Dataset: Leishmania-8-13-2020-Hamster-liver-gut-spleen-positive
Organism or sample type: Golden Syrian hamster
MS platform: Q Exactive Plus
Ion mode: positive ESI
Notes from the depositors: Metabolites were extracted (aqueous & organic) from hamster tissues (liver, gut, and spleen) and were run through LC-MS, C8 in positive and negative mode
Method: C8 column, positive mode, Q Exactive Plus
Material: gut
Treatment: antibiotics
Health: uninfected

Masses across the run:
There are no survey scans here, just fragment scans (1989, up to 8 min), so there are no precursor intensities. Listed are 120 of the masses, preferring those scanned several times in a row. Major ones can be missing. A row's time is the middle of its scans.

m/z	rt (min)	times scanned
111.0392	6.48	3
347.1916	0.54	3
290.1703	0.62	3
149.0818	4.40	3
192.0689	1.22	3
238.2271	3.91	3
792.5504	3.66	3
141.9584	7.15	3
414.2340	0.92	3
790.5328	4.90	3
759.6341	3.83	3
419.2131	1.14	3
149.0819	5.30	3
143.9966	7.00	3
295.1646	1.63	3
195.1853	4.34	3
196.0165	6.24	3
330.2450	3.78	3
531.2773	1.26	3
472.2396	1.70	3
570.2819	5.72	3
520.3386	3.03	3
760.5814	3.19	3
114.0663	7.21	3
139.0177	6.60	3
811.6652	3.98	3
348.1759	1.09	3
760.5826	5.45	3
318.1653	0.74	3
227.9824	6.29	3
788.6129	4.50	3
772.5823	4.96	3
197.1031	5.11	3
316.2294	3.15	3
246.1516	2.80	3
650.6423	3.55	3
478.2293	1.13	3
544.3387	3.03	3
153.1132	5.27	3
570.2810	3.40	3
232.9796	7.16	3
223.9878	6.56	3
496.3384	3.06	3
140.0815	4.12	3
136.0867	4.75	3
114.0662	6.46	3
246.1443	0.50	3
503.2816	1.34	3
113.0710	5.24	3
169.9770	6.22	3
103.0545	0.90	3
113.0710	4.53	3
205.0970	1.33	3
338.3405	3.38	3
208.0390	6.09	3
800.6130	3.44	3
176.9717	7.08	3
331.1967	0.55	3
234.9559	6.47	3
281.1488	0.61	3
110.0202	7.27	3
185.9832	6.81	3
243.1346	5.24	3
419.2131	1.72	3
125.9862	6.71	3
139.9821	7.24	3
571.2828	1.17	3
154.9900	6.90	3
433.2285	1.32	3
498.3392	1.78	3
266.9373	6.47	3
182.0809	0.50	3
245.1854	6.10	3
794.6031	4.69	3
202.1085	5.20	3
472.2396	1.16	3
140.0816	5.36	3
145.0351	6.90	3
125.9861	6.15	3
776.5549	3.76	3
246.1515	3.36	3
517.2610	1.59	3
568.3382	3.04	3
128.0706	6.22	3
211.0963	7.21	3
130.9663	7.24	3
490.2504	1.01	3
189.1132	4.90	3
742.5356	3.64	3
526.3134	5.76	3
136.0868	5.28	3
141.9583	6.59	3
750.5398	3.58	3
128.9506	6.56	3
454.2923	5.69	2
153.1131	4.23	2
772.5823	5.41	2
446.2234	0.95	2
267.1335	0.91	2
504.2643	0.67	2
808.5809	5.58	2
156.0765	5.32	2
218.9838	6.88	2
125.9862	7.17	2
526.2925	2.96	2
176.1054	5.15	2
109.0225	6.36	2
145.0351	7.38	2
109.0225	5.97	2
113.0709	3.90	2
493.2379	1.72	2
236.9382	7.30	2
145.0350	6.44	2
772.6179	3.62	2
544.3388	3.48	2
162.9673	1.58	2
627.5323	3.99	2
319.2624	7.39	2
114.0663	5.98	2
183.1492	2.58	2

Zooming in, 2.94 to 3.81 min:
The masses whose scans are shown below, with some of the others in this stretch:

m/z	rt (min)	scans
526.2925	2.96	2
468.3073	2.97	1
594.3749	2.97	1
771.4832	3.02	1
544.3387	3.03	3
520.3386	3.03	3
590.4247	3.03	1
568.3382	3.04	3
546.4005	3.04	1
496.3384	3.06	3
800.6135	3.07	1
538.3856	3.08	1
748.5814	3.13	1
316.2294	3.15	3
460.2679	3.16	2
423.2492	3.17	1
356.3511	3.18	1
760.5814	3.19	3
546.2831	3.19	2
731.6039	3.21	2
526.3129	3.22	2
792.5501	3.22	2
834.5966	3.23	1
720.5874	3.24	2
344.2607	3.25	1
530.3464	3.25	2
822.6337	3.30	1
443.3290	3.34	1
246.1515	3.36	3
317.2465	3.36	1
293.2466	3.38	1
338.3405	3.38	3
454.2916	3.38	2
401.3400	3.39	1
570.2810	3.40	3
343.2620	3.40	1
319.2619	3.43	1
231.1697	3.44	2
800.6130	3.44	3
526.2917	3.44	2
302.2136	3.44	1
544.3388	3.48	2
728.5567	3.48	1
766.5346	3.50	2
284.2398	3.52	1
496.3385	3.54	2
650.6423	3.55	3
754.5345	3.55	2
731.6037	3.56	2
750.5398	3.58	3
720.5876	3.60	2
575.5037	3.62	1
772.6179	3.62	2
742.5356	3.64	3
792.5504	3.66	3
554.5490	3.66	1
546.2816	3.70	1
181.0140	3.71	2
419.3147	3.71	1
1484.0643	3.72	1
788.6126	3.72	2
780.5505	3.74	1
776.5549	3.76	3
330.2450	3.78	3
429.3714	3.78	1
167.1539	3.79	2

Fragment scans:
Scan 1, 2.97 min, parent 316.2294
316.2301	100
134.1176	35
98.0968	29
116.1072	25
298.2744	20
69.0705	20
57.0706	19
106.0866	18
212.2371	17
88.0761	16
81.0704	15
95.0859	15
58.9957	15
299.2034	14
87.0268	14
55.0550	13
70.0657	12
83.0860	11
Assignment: [M+H]+ of C17H33NO2S; a weak lead is 2-tridecyl-1,3-thiazolidine-4-carboxylic acid, CCCCCCCCCCCCCC1NC(C(=O)O)CS1 or something close to it.
Peak formulas, by exact mass: 316.2301 C17H34NO2S+ (precursor); 299.2034 C17H31O2S+ (NH3 lost); 212.2371 C14H30N+; 134.1176 C6H16NO2+; 116.1072 C6H14NO+; 106.0866 C4H12NO2+; 98.0968 C6H12N+; 95.0859 C7H11+; 88.0761 C4H10NO+; 87.0268 C4H7S+; 83.0860 C6H11+; 81.0704 C6H9+; 70.0657 C4H8N+; 69.0705 C5H9+; 58.9957 C2H3S+; 57.0706 C4H9+; 55.0550 C4H7+

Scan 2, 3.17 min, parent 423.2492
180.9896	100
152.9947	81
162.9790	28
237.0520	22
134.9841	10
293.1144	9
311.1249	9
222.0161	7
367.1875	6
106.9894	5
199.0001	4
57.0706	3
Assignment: [M+H]+ of C20H39O7P; best candidate, uncertain: dibutyl 2-dibutoxyphosphorylbutanedioate, CCCCOC(=O)CC(C(=O)OCCCC)P(=O)(OCCCC)OCCCC.
Peak formulas, by exact mass: 367.1875 C16H32O7P+ (C4H8 lost); 311.1249 C12H24O7P+; 293.1144 C12H22O6P+; 237.0520 C8H14O6P+; 180.9896 C4H6O6P+; 162.9790 C4H4O5P+; 152.9947 C3H6O5P+; 134.9841 C3H4O4P+; 106.9894 C2H4O3P+
Ranked candidates for C20H39O7P [M+H]+: 0.61 dibutyl 2-dibutoxyphosphorylbutanedioate, CCCCOC(=O)CC(C(=O)OCCCC)P(=O)(OCCCC)OCCCC; 0.39 other

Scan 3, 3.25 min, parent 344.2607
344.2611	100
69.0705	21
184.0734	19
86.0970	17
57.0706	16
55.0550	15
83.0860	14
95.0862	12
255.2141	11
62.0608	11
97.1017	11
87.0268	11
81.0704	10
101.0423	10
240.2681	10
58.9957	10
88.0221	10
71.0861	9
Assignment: Fragments with one fitting formula: 97.1017 C7H13+, 95.0862 C7H11+, 86.0970 C5H12N+, 83.0860 C6H11+, 81.0704 C6H9+, 71.0861 C5H11+, 69.0705 C5H9+, 62.0608 C2H8NO+, 57.0706 C4H9+, 55.0550 C4H7+.

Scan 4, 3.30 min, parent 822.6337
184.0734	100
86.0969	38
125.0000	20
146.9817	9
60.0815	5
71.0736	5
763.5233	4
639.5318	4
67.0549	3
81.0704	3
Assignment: Probably PC O-40:5, C48H88NO7P, as [M+H]+.
Peak formulas, by exact mass: 639.5318 C35H76O7P+; 184.0734 C5H15NO4P+; 125.0000 C2H6O4P+; 86.0969 C5H12N+; 60.0815 C3H10N+

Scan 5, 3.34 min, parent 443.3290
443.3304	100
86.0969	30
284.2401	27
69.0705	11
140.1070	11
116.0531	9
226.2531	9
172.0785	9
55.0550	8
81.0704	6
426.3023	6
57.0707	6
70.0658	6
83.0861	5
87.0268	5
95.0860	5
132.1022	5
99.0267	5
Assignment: Level 4: C24H46N2O3S | [M+H]+.
Peak formulas, by exact mass: 443.3304 C24H47N2O3S+ (precursor); 284.2401 C17H34NS+; 226.2531 C15H32N+; 140.1070 C8H14NO+; 132.1022 C6H14NO2+; 116.0531 C5H10NS+; 99.0267 C5H7S+; 95.0860 C7H11+; 87.0268 C4H7S+; 86.0969 C5H12N+; 83.0861 C6H11+; 81.0704 C6H9+; 70.0658 C4H8N+; 69.0705 C5H9+; 57.0707 C4H9+; 55.0550 C4H7+

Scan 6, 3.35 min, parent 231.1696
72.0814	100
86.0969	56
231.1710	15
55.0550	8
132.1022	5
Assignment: Putatively ValylIsoleucine (C11H22N2O3, [M+H]+): CCC(C)C(NC(=O)C(N)C(C)C)C(=O)O Stereochemistry is not determined.
Peak formulas, by exact mass: 231.1710 C11H23N2O3+ (precursor); 132.1022 C6H14NO2+ (C5H9NO lost); 86.0969 C5H12N+; 72.0814 C4H10N+; 55.0550 C4H7+

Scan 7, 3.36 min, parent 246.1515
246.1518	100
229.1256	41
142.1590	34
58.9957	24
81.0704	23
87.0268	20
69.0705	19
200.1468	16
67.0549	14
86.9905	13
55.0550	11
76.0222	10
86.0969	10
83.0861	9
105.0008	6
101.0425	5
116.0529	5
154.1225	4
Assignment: [M+H]+ of C12H23NO2S; best candidate, uncertain: 2-octyl-1,3-thiazolidine-4-carboxylic acid, CCCCCCCCC1NC(C(=O)O)CS1.
Peak formulas, by exact mass: 246.1518 C12H24NO2S+ (precursor); 229.1256 C12H21O2S+ (NH3 lost); 200.1468 C11H22NS+ (CH2O2 lost); 154.1225 C9H16NO+ (C3H8OS lost); 142.1590 C9H20N+; 116.0529 C5H10NS+; 105.0008 C3H5O2S+; 101.0425 C5H9S+; 87.0268 C4H7S+; 86.9905 C3H3OS+; 86.0969 C5H12N+; 83.0861 C6H11+; 81.0704 C6H9+; 76.0222 C2H6NS+; 69.0705 C5H9+; 67.0549 C5H7+; 58.9957 C2H3S+; 55.0550 C4H7+
Ranked candidates for C12H23NO2S [M+H]+: 0.70 2-octyl-1,3-thiazolidine-4-carboxylic acid, CCCCCCCCC1NC(C(=O)O)CS1; 0.30 other

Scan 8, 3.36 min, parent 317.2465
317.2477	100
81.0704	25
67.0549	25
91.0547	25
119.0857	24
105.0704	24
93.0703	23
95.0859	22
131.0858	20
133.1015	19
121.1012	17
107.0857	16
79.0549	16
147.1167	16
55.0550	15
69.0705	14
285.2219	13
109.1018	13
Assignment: Neutral losses: CH4O to 285.2219. Fragments with one fitting formula: 147.1167 C11H15+, 133.1015 C10H13+, 131.0858 C10H11+, 121.1012 C9H13+, 119.0857 C9H11+, 109.1018 C8H13+, 107.0857 C8H11+, 105.0704 C8H9+, 95.0859 C7H11+, 93.0703 C7H9+, 91.0547 C7H7+, 81.0704 C6H9+, 79.0549 C6H7+, 69.0705 C5H9+, 67.0549 C5H7+, 55.0550 C4H7+. Often a marker: 91.0547 (benzyl or tropylium); isomers are possible.

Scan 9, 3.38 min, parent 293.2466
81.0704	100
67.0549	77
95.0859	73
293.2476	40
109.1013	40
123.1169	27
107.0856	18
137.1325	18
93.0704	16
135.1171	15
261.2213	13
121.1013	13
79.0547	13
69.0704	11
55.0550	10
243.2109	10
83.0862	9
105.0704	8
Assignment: Tentatively the lipid FA 18:3 methyl ester (C19H32O2, [M+H]+).
Peak formulas, by exact mass: 293.2476 C19H33O2+ (precursor); 261.2213 C18H29O+ (CH4O lost); 243.2109 C18H27+; 137.1325 C10H17+; 135.1171 C10H15+; 123.1169 C9H15+; 121.1013 C9H13+; 109.1013 C8H13+; 107.0856 C8H11+; 105.0704 C8H9+; 95.0859 C7H11+; 93.0704 C7H9+; 83.0862 C6H11+; 81.0704 C6H9+; 79.0547 C6H7+; 69.0704 C5H9+; 67.0549 C5H7+; 55.0550 C4H7+

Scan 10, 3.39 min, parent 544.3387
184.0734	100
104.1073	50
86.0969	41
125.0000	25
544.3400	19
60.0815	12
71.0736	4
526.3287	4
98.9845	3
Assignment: [M+H]+ of LPC 20:4, C28H50NO7P (rule-based lipid annotation).
Peak formulas, by exact mass: 544.3400 C28H51NO7P+ (precursor); 184.0734 C5H15NO4P+; 125.0000 C2H6O4P+; 104.1073 C5H14NO+; 86.0969 C5H12N+; 60.0815 C3H10N+

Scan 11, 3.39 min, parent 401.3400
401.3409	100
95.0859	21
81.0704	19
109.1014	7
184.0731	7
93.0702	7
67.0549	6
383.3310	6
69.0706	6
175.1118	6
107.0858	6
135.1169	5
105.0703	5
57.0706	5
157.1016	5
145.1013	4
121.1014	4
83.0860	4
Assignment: Level 4: C27H45O2+.
Peak formulas, by exact mass: 401.3409 C27H45O2+ (precursor); 383.3310 C27H43O+ (H2O lost); 175.1118 C12H15O+; 157.1016 C12H13+; 145.1013 C11H13+; 135.1169 C10H15+; 121.1014 C9H13+; 109.1014 C8H13+; 107.0858 C8H11+; 105.0703 C8H9+; 95.0859 C7H11+; 93.0702 C7H9+; 83.0860 C6H11+; 81.0704 C6H9+; 69.0706 C5H9+; 67.0549 C5H7+; 57.0706 C4H9+

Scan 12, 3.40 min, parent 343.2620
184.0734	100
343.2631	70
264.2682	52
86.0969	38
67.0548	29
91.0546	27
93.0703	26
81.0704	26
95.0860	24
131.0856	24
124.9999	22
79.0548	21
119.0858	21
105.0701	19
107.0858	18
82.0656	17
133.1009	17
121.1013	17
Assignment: Fragments with one fitting formula: 133.1009 C10H13+, 131.0856 C10H11+, 121.1013 C9H13+, 119.0858 C9H11+, 107.0858 C8H11+, 105.0701 C8H9+, 95.0860 C7H11+, 93.0703 C7H9+, 91.0546 C7H7+, 86.0969 C5H12N+, 82.0656 C5H8N+, 81.0704 C6H9+, 79.0548 C6H7+, 67.0548 C5H7+. Often a marker: 91.0546 (benzyl or tropylium); isomers are possible.

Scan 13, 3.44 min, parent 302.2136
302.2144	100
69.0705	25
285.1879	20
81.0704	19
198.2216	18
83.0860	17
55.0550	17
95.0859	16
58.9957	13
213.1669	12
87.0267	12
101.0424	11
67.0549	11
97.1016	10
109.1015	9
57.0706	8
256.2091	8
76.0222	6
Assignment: Likely formula C16H31NO2S ([M+H]+, ion C16H32NO2S+). Likely class: Carboxylic acids and derivatives.
Peak formulas, by exact mass: 302.2144 C16H32NO2S+ (precursor); 285.1879 C16H29O2S+ (NH3 lost); 256.2091 C15H30NS+ (CH2O2 lost); 213.1669 C13H25S+ (C3H7NO2 lost); 198.2216 C13H28N+; 109.1015 C8H13+; 101.0424 C5H9S+; 97.1016 C7H13+; 95.0859 C7H11+; 87.0267 C4H7S+; 83.0860 C6H11+; 81.0704 C6H9+; 76.0222 C2H6NS+; 69.0705 C5H9+; 67.0549 C5H7+; 58.9957 C2H3S+; 57.0706 C4H9+; 55.0550 C4H7+
Ranked candidates for C16H31NO2S [M+H]+: 0.44 2-dodecyl-1,3-thiazolidine-4-carboxylic acid, CCCCCCCCCCCCC1NC(C(=O)O)CS1; 0.04 CCCCCCCCCCC(C)C1NC(C(=O)O)CS1 (in silico); 0.52 other

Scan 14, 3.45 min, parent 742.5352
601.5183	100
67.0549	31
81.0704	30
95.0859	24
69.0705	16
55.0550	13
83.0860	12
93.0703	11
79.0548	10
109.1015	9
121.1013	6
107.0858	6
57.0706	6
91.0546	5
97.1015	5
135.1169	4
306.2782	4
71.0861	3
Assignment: Lipid: PE 36:3 (C41H76NO8P, [M+H]+).
Peak formulas, by exact mass: 601.5183 C39H69O4+; 121.1013 C9H13+; 109.1015 C8H13+; 107.0858 C8H11+; 97.1015 C7H13+; 95.0859 C7H11+; 93.0703 C7H9+; 91.0546 C7H7+; 83.0860 C6H11+; 81.0704 C6H9+; 79.0548 C6H7+; 69.0705 C5H9+; 67.0549 C5H7+; 57.0706 C4H9+; 55.0550 C4H7+

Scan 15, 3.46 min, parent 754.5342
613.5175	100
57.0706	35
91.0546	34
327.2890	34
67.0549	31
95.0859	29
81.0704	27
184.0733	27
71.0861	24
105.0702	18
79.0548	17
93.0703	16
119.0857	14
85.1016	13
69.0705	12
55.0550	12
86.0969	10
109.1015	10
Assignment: Composition C42H77NO8P+; not identified further. Likely class: Glycerophospholipids.
Peak formulas, by exact mass: 613.5175 C40H69O4+; 327.2890 C20H39O3+; 184.0733 C5H15NO4P+; 119.0857 C9H11+; 109.1015 C8H13+; 105.0702 C8H9+; 95.0859 C7H11+; 93.0703 C7H9+; 91.0546 C7H7+; 86.0969 C5H12N+; 85.1016 C6H13+; 81.0704 C6H9+; 79.0548 C6H7+; 71.0861 C5H11+; 69.0705 C5H9+; 67.0549 C5H7+; 57.0706 C4H9+; 55.0550 C4H7+

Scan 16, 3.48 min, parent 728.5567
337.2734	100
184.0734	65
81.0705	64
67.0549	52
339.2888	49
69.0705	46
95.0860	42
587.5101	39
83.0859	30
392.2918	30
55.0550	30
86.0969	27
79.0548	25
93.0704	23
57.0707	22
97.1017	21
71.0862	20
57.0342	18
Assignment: Composition C41H79NO7P+; not identified further.
Peak formulas, by exact mass: 392.2918 C20H43NO4P+; 339.2888 C21H39O3+; 337.2734 C21H37O3+; 184.0734 C5H15NO4P+; 97.1017 C7H13+; 95.0860 C7H11+; 93.0704 C7H9+; 86.0969 C5H12N+; 83.0859 C6H11+; 81.0705 C6H9+; 79.0548 C6H7+; 71.0862 C5H11+; 69.0705 C5H9+; 67.0549 C5H7+; 57.0707 C4H9+; 57.0342 C3H5O+; 55.0550 C4H7+

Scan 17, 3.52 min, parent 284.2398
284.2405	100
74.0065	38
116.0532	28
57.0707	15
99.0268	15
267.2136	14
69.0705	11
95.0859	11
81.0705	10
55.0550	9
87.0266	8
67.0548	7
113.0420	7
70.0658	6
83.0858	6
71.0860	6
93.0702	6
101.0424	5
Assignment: Best formula C17H33NS as [M+H]+; not identified further.
Peak formulas, by exact mass: 284.2405 C17H34NS+ (precursor); 267.2136 C17H31S+ (NH3 lost); 116.0532 C5H10NS+; 113.0420 C6H9S+; 101.0424 C5H9S+; 99.0268 C5H7S+; 95.0859 C7H11+; 93.0702 C7H9+; 87.0266 C4H7S+; 83.0858 C6H11+; 81.0705 C6H9+; 74.0065 C2H4NS+; 71.0860 C5H11+; 70.0658 C4H8N+; 69.0705 C5H9+; 67.0548 C5H7+; 57.0707 C4H9+; 55.0550 C4H7+

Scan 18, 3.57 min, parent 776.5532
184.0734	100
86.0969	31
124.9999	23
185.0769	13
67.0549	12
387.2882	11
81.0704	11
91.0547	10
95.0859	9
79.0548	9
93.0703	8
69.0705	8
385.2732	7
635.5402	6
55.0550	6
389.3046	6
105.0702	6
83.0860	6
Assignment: Composition C45H79NO7P+; not identified further.
Peak formulas, by exact mass: 389.3046 C25H41O3+; 184.0734 C5H15NO4P+; 124.9999 C2H6O4P+; 105.0702 C8H9+; 95.0859 C7H11+; 93.0703 C7H9+; 91.0547 C7H7+; 86.0969 C5H12N+; 83.0860 C6H11+; 81.0704 C6H9+; 79.0548 C6H7+; 69.0705 C5H9+; 67.0549 C5H7+; 55.0550 C4H7+

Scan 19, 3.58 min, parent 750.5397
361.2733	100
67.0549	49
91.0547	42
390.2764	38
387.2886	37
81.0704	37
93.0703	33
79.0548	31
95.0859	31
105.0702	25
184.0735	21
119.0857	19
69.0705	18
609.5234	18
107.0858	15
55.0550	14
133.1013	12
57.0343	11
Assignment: Composition C43H77NO7P+; not identified further.
Peak formulas, by exact mass: 390.2764 C20H41NO4P+; 387.2886 C25H39O3+; 361.2733 C23H37O3+; 184.0735 C5H15NO4P+; 133.1013 C10H13+; 119.0857 C9H11+; 107.0858 C8H11+; 105.0702 C8H9+; 95.0859 C7H11+; 93.0703 C7H9+; 91.0547 C7H7+; 81.0704 C6H9+; 79.0548 C6H7+; 69.0705 C5H9+; 67.0549 C5H7+; 57.0343 C3H5O+; 55.0550 C4H7+

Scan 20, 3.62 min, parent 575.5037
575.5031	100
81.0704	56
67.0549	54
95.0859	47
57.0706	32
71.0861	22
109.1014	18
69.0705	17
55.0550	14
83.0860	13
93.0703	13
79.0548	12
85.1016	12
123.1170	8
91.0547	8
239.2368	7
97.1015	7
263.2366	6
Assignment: Composition C37H67O4+; not identified further.
Peak formulas, by exact mass: 575.5031 C37H67O4+ (precursor); 263.2366 C18H31O+; 239.2368 C16H31O+; 123.1170 C9H15+; 109.1014 C8H13+; 97.1015 C7H13+; 95.0859 C7H11+; 93.0703 C7H9+; 91.0547 C7H7+; 85.1016 C6H13+; 83.0860 C6H11+; 81.0704 C6H9+; 79.0548 C6H7+; 71.0861 C5H11+; 69.0705 C5H9+; 67.0549 C5H7+; 57.0706 C4H9+; 55.0550 C4H7+

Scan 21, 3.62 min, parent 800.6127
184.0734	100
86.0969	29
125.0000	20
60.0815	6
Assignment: Composition C45H87NO8P+; not identified further. Likely class: Glycerophospholipids.
Peak formulas, by exact mass: 184.0734 C5H15NO4P+; 125.0000 C2H6O4P+; 86.0969 C5H12N+; 60.0815 C3H10N+

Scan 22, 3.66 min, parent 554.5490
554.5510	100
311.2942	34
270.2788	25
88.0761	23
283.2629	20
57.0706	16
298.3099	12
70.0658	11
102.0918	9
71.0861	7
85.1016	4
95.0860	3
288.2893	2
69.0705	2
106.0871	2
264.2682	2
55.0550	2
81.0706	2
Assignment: Composition C35H72NO3+; not identified further.
Peak formulas, by exact mass: 554.5510 C35H72NO3+ (precursor); 311.2942 C20H39O2+; 298.3099 C19H40NO+; 288.2893 C17H38NO2+; 283.2629 C18H35O2+; 270.2788 C17H36NO+; 264.2682 C18H34N+; 95.0860 C7H11+; 85.1016 C6H13+; 81.0706 C6H9+; 71.0861 C5H11+; 69.0705 C5H9+; 57.0706 C4H9+; 55.0550 C4H7+

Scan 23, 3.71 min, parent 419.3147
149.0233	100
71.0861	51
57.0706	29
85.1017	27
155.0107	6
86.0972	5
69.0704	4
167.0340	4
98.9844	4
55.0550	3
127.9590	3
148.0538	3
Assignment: Level 4: C26H43O4+.
Peak formulas, by exact mass: 149.0233 C8H5O3+; 85.1017 C6H13+; 71.0861 C5H11+; 69.0704 C5H9+; 57.0706 C4H9+

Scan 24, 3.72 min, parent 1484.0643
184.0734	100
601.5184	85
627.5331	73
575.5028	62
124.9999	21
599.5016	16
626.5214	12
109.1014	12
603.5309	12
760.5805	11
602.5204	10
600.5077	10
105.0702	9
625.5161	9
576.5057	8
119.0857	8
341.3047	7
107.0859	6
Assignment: Composition C82H153N2O16P2+; not identified further. Another ion of the same compound would help confirm this. Much of the strong signal is not assigned to this ion.

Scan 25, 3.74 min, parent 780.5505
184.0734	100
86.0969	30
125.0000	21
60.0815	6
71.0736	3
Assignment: phosphatidylcholine; PC 36:5; C44H78NO8P; [M+H]+.
Peak formulas, by exact mass: 184.0734 C5H15NO4P+; 125.0000 C2H6O4P+; 86.0969 C5H12N+; 60.0815 C3H10N+

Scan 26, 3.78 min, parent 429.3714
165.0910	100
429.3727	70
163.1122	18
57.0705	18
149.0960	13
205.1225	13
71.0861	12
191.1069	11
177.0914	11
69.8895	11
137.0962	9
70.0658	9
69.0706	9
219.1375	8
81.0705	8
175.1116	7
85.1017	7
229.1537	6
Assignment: Composition C29H49O2+; not identified further.
Peak formulas, by exact mass: 429.3727 C29H49O2+ (precursor); 219.1375 C14H19O2+; 205.1225 C13H17O2+; 191.1069 C12H15O2+; 177.0914 C11H13O2+; 175.1116 C12H15O+; 165.0910 C10H13O2+; 163.1122 C11H15O+; 149.0960 C10H13O+; 137.0962 C9H13O+; 85.1017 C6H13+; 81.0705 C6H9+; 71.0861 C5H11+; 69.0706 C5H9+; 57.0705 C4H9+

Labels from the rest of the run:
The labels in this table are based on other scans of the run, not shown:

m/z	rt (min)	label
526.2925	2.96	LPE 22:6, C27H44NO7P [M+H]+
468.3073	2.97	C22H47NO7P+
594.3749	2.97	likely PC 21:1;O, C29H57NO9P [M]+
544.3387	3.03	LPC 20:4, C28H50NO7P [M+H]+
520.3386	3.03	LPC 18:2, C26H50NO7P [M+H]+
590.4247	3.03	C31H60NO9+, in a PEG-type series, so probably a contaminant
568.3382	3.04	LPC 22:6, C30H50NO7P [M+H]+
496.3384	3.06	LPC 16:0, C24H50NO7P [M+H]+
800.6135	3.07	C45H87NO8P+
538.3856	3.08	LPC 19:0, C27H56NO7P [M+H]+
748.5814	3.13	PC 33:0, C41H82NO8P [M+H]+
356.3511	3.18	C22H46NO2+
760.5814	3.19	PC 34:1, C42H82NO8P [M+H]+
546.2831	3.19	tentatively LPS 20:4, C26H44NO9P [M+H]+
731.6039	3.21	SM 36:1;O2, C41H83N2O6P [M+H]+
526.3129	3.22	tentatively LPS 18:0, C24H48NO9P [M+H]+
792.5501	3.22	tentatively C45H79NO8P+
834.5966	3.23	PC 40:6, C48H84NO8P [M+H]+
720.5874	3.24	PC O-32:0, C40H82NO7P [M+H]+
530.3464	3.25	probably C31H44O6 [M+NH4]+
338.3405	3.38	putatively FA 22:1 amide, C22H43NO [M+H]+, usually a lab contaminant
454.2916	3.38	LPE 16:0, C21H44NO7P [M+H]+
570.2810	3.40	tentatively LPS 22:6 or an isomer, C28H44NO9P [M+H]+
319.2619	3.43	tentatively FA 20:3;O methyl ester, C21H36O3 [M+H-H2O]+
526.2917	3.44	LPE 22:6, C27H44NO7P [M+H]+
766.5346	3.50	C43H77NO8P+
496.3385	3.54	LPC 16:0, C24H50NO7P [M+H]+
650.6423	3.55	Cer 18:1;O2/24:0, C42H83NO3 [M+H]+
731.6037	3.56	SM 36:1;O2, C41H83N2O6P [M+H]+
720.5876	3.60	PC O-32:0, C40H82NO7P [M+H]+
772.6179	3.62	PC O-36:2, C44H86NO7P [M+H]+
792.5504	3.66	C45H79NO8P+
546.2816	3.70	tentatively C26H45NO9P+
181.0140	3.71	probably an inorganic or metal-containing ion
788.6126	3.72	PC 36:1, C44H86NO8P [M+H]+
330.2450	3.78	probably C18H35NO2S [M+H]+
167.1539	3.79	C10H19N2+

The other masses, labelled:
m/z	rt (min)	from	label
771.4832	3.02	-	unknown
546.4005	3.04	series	likely a PEG-type polymer or detergent, one of a series 44.026 Da apart in neutral mass
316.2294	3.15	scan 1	tentatively 2-tridecyl-1,3-thiazolidine-4-carboxylic acid or an isomer, C17H33NO2S [M+H]+
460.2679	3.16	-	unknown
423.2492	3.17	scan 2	tentatively dibutyl 2-dibutoxyphosphorylbutanedioate, C20H39O7P [M+H]+, usually a lab contaminant
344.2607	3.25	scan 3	unknown
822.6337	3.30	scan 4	likely PC O-40:5, C48H88NO7P [M+H]+
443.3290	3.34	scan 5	probably C24H46N2O3S [M+H]+
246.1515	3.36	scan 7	tentatively 2-octyl-1,3-thiazolidine-4-carboxylic acid, C12H23NO2S [M+H]+
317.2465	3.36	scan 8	unknown
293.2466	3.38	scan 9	tentatively FA 18:3 methyl ester, C19H32O2 [M+H]+
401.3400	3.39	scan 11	C27H45O2+
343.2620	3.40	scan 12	unknown
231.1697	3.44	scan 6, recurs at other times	putatively ValylIsoleucine or an isomer, C11H22N2O3 [M+H]+ (perhaps background, or a peak's tail)
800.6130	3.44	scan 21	C45H87NO8P+
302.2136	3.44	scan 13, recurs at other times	probably C16H31NO2S [M+H]+ (perhaps background, or a peak's tail)
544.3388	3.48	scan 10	LPC 20:4, C28H50NO7P [M+H]+
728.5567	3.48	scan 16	C41H79NO7P+
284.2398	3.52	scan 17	probably C17H33NS [M+H]+
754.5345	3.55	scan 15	C42H77NO8P+
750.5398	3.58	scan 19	C43H77NO7P+
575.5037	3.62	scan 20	C37H67O4+
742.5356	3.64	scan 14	PE 36:3, C41H76NO8P [M+H]+
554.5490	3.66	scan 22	C35H72NO3+
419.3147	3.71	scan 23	C26H43O4+
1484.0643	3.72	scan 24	probably C82H153N2O16P2+ (the spectrum may be mixed)
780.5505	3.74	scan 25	PC 36:5, C44H78NO8P [M+H]+
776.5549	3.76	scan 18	C45H79NO7P+
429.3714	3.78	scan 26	C29H49O2+